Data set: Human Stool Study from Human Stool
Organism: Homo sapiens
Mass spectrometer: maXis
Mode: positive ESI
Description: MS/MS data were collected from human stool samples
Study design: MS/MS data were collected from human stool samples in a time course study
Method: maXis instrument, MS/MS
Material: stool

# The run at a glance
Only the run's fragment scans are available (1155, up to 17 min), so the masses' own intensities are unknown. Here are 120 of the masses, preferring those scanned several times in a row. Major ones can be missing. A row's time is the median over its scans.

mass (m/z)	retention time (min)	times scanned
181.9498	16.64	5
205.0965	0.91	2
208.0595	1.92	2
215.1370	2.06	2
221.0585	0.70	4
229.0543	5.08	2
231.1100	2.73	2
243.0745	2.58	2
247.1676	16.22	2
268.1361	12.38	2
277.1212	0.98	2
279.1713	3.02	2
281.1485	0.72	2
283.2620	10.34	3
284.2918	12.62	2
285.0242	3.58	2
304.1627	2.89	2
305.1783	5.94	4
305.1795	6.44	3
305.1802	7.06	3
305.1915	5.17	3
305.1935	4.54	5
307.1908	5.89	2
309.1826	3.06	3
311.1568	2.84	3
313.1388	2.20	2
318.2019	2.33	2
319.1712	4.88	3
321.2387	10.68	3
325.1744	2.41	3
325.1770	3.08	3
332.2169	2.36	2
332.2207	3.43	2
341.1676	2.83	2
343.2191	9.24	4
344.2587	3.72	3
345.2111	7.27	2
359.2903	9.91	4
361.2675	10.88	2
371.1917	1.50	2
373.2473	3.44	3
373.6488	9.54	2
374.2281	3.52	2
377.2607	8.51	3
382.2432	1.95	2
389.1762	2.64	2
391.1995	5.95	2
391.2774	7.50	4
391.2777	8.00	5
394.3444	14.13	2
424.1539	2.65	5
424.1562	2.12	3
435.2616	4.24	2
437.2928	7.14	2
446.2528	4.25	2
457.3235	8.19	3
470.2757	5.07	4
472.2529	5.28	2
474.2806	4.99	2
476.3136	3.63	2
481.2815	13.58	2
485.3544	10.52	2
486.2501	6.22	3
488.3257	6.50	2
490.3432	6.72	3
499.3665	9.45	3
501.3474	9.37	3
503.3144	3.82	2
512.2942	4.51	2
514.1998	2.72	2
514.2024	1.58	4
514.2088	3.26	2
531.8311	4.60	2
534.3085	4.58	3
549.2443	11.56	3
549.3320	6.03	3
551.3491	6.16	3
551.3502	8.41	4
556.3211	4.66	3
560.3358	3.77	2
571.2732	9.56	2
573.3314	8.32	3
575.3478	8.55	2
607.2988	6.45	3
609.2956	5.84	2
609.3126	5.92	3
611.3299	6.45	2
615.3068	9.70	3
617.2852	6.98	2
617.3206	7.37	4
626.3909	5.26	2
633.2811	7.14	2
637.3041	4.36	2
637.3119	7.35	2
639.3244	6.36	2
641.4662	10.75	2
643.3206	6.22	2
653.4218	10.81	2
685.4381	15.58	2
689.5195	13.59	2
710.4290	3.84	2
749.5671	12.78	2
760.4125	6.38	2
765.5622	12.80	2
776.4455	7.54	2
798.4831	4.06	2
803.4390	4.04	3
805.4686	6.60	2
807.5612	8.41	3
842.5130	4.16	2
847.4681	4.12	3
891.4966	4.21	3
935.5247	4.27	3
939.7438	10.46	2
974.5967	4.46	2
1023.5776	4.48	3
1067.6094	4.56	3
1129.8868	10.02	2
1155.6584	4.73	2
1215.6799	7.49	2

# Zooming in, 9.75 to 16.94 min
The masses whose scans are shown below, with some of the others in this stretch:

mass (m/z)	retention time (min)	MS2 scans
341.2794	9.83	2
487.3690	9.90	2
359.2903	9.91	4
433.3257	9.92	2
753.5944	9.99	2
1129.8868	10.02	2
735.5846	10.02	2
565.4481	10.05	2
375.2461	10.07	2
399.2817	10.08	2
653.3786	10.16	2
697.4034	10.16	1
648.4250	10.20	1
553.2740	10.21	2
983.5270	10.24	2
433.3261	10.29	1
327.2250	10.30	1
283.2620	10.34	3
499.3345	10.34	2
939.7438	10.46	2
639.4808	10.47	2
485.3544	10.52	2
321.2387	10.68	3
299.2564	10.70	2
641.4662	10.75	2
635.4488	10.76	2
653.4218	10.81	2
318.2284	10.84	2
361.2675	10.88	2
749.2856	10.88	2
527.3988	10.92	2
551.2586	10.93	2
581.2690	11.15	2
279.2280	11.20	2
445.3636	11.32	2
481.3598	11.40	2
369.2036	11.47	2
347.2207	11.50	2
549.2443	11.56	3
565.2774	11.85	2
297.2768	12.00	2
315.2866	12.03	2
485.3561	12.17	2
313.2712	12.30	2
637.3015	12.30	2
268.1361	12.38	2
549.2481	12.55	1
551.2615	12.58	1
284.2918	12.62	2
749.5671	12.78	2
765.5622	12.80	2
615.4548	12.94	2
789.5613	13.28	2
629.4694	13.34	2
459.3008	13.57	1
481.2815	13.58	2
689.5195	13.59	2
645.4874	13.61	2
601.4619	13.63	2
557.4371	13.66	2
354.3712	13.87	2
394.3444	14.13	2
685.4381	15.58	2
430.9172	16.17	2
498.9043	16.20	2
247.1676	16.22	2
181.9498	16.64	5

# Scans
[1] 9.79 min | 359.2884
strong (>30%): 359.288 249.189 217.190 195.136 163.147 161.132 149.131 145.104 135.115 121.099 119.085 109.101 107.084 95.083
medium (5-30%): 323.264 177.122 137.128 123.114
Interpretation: Ranked ion formulas (unconfirmed): C19H39N2O4+ 0.39. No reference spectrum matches.

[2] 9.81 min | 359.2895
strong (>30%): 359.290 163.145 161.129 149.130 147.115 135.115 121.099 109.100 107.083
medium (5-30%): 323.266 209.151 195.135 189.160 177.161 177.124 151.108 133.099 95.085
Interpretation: The ion is C24H39O2+. A better scan would help confirm this. Some main peaks are unassigned, so the spectrum may be mixed.

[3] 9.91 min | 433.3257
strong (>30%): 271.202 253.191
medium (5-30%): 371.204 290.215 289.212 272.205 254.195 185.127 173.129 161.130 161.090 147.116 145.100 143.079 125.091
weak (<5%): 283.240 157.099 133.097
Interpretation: Tentative composition C27H45O4+. A better scan would help confirm this. Some main peaks are unassigned, so the spectrum may be mixed.

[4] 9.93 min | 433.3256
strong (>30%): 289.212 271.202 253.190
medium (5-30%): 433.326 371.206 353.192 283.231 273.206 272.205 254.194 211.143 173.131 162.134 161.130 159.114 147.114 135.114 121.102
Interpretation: Tentative composition C27H45O4+. A better scan would help confirm this. Some main peaks are unassigned, so the spectrum may be mixed.

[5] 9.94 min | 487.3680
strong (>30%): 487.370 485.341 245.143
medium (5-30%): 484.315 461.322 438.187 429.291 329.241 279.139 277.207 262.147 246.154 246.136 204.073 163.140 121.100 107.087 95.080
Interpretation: By mass alone: 107.087 C8H11+. No confident formula. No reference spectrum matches.

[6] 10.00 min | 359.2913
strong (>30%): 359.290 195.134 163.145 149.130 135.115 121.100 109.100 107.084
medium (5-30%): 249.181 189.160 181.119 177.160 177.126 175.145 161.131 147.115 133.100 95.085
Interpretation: The ion is C24H39O2+. A better scan would help confirm this. Some main peaks are unassigned, so the spectrum may be mixed.

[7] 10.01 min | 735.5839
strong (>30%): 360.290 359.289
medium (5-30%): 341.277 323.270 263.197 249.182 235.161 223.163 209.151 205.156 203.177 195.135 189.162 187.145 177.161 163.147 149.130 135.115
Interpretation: Tentative composition C48H79O5+. A better scan would help confirm this. Some main peaks are unassigned, so the spectrum may be mixed.

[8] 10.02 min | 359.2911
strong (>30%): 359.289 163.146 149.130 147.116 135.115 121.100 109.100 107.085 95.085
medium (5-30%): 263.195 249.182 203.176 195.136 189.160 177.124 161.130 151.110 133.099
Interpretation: The ion is C24H39O2+. A better scan would help confirm this. Some main peaks are unassigned, so the spectrum may be mixed.

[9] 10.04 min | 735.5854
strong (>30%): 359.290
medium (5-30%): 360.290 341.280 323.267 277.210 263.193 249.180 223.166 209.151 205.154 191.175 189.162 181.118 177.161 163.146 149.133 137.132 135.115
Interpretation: Tentative composition C48H79O5+. A better scan would help confirm this. Some main peaks are unassigned, so the spectrum may be mixed.

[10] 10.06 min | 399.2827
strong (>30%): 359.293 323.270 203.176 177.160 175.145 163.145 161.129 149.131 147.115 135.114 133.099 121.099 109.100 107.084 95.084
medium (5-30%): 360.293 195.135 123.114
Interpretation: Likely Lithocholic acid, CC(CCC(=O)O)C1CCC2C3CCC4CC(O)CCC4(C)C3CCC12C or a close isomer (C24H40O3, [M+Na]+). (p = 0.82). Class: Steroids and steroid derivatives. A better scan would help confirm this.
Peak assignments: 195.135: C10H20NaO2+
Chance of each structure for C24H40O3 [M+Na]+: 0.41 Lithocholic acid, CC(CCC(=O)O)C1CCC2C3CCC4CC(O)CCC4(C)C3CCC12C | 0.08 CC(CCC(=O)O)C1CCC2C3CCC4CCCCC4(C)C3C(O)CC12C | 0.07 7alpha-Hydroxy-5beta-cholan-24-oic Acid, CC(CCC(=O)O)C1CCC2C3C(O)CC4CCCCC4(C)C3CCC12C | 0.03 CC(CCC(=O)O)C1CCC2C3CC(O)C4CCCCC4(C)C3CCC12C | 0.03 CC(CCC(=O)O)C1CCC2C3CCC4CC(O)CCC4C3CCCC12C | 0.38 none of these

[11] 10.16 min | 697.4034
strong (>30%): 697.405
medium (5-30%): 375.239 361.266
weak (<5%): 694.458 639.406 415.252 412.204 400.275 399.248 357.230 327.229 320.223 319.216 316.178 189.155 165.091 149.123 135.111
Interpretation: No confident formula. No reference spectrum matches.

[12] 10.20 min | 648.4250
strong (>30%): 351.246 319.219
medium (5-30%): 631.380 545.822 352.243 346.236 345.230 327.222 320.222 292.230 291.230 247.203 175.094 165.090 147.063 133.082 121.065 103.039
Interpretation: Tentative composition C33H62NO11+. A better scan would help confirm this. Some main peaks are unassigned, so the spectrum may be mixed.

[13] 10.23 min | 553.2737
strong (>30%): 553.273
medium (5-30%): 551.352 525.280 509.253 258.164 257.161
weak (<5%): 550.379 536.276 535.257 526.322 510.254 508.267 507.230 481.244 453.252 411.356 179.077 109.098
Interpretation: Losses from the precursor: CO to 525.280, C2H6O to 507.230. No confident formula. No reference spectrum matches.

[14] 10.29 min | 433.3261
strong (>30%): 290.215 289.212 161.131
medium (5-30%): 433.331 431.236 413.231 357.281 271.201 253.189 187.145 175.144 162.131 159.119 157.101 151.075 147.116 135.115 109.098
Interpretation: Tentative composition C27H45O4+. A better scan would help confirm this. Some main peaks are unassigned, so the spectrum may be mixed.

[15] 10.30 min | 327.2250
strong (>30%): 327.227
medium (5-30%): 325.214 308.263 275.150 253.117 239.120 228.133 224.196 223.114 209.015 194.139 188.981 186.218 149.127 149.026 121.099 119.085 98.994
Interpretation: Tentative composition C20H32NaO2+. A better scan would help confirm this.

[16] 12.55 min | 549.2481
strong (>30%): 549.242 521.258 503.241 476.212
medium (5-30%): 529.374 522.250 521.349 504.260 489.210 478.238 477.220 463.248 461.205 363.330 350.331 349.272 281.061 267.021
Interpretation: Losses from the precursor: CO to 521.258, CH2O2 to 503.241, C3H2O3 to 463.248. No confident formula. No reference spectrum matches.

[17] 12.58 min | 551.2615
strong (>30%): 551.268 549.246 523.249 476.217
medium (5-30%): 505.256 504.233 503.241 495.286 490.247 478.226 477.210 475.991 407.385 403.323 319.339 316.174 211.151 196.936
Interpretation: Losses from the precursor: CH2O2 to 505.256. Ranked ion formulas (unconfirmed): C28H43N2O5S2+ 0.10. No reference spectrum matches.

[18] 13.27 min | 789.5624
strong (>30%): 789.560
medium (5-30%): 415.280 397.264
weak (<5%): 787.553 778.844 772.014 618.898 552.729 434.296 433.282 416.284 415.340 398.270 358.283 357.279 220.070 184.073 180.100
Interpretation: Tentative composition C48H78NaO7+. (p = 0.81) Class: Steroids and steroid derivatives. A better scan would help confirm this.

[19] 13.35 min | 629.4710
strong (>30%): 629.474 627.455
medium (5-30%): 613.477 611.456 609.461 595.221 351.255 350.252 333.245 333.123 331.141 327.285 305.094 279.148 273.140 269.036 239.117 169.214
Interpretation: Losses from the precursor: H2O to 611.456, HF to 609.461. No confident formula. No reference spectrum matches.

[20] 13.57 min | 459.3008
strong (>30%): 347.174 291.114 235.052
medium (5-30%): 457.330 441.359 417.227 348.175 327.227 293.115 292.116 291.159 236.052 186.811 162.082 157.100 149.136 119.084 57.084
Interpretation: No confident formula. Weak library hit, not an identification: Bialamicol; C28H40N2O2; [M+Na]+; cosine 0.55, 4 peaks.

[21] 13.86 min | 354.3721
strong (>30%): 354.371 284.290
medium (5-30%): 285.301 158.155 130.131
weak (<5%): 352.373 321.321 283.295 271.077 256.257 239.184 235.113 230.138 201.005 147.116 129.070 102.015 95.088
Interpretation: Tentative composition C23H48NO+.

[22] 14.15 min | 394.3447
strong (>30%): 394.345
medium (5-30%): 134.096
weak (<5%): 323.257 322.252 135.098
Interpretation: Tentatively DODPA, CC(C)(C)CC(C)(C)c1ccc(Nc2ccc(C(C)(C)CC(C)(C)C)cc2)cc1 (C28H43N, [M+H]+). A better scan would help confirm this. (p = 0.59).
Peak assignments: 394.345: C28H44N+ (precursor) | 322.252: C23H32N+ (C5H12 lost) | 134.096: C9H12N+
Chance of each structure for C28H43N [M+H]+: 0.59 DODPA, CC(C)(C)CC(C)(C)c1ccc(Nc2ccc(C(C)(C)CC(C)(C)C)cc2)cc1 | 0.04 CCC(C)CC(C)(C)c1ccc(Nc2ccc(C(C)(C)CC(C)(C)C)cc2)cc1 | 0.37 none of these

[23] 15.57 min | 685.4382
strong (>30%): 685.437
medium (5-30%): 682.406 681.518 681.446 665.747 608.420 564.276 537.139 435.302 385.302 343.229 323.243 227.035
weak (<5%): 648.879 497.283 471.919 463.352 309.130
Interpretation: Tentative composition C42H63NaO4P+. Another ion of the same compound would help confirm this.

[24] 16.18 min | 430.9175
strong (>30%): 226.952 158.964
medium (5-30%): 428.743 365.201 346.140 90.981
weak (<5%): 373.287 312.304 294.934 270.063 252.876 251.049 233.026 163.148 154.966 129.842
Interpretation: Likely salt cluster ion. A better scan would help confirm this. (p = 0.57)

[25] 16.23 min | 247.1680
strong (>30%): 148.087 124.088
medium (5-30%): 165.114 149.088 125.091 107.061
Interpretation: Tentative composition C12H19N6+. (p = 0.74).
Peak assignments: 165.114: C8H13N4+ (C4H6N2 lost) | 148.087: C8H10N3+ (C4H9N3 lost) | 124.088: C6H10N3+ (C6H9N3 lost) | 107.061: C6H7N2+ (C6H12N4 lost)

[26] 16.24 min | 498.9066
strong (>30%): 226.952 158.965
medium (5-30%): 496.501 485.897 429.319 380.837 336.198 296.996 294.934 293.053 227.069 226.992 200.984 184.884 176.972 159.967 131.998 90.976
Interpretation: Likely inorganic or metal-containing ion. A better scan would help confirm this. (p = 0.76)

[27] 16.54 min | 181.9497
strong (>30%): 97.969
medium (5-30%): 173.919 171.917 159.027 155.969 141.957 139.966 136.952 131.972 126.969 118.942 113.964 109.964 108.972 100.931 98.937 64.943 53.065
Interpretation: Likely inorganic or metal-containing ion. (p = 0.80)

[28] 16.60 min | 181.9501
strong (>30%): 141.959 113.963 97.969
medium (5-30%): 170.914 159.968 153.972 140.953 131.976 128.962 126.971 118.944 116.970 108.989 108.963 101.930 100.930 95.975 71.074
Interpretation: Likely inorganic or metal-containing ion. (p = 0.80)

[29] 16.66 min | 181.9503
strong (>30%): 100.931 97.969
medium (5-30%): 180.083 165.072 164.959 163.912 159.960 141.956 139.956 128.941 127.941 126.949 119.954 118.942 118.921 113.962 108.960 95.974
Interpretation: Likely inorganic or metal-containing ion. A better scan would help confirm this. (p = 0.78)

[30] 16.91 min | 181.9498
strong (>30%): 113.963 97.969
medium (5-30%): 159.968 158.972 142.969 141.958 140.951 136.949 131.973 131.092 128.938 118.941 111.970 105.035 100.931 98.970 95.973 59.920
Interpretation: Likely inorganic or metal-containing ion. (p = 0.80)

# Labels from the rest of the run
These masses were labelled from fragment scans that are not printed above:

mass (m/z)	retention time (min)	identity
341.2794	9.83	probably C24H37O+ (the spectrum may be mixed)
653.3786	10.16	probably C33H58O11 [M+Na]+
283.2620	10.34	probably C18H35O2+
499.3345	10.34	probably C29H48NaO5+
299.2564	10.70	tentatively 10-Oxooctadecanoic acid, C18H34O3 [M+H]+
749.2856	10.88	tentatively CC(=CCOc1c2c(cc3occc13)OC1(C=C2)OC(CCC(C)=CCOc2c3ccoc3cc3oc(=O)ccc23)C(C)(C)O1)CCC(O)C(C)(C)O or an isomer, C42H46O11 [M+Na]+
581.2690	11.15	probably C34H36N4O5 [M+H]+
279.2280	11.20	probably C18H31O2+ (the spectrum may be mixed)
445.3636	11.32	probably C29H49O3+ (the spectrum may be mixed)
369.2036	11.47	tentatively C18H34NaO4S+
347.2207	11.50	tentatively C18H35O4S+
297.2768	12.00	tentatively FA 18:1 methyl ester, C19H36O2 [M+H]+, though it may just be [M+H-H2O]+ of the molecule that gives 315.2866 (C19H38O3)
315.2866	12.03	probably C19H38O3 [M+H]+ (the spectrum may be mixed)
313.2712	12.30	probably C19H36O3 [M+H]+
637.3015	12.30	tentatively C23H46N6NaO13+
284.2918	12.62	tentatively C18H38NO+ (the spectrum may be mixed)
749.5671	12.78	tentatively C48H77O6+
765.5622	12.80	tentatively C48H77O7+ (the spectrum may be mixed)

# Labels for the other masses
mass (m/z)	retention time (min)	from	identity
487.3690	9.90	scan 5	unlabelled
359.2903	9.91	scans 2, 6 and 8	probably C24H39O2+ (the spectrum may be mixed)
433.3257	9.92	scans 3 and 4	tentatively C27H45O4+ (the spectrum may be mixed)
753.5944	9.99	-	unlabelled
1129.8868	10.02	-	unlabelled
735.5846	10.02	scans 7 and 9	tentatively C48H79O5+ (the spectrum may be mixed)
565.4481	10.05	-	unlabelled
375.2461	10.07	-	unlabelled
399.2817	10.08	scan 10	likely Lithocholic acid or an isomer, C24H40O3 [M+Na]+
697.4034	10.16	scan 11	unlabelled
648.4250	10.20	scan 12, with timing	probably [M+NH4]+ of the molecule that gives 653.3786 (C33H58O11)
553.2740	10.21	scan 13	unlabelled
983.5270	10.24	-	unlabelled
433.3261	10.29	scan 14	tentatively C27H45O4+ (the spectrum may be mixed)
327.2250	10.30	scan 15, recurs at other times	tentatively C20H32NaO2+ (perhaps background, or a peak's tail)
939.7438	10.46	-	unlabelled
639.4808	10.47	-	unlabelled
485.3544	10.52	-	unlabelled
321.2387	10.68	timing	probably [M+Na]+ of the molecule that gives 299.2564 (tentatively 10-Oxooctadecanoic acid)
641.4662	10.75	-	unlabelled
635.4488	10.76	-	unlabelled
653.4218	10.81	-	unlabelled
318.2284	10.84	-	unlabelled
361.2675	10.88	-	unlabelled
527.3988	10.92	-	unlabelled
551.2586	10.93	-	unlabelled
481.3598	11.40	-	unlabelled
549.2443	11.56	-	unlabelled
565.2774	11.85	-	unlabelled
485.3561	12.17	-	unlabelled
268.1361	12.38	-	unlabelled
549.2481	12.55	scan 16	unlabelled
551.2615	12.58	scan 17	unlabelled
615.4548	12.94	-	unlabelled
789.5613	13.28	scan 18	tentatively C48H78NaO7+
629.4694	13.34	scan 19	unlabelled
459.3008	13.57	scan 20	unlabelled
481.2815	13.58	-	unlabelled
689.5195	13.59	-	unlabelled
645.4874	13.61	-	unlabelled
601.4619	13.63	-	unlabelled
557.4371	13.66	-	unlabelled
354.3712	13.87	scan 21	tentatively C23H48NO+
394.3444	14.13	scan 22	tentatively DODPA, C28H43N [M+H]+, usually a lab contaminant
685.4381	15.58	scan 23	tentatively C42H63NaO4P+
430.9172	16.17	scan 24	probably a salt cluster ion
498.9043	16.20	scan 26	probably an inorganic or metal-containing ion
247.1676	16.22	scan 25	tentatively C12H19N6+
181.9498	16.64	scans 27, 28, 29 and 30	probably an inorganic or metal-containing ion

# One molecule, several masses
- At 10.16 min, 2 masses probably come from one molecule, C33H58O11: 653.3786 [M+Na]+ and 648.4250 [M+NH4]+.
- At 10.70 min, 2 masses probably come from one molecule, tentatively 10-Oxooctadecanoic acid (C18H34O3): 299.2564 [M+H]+ and 321.2387 [M+Na]+.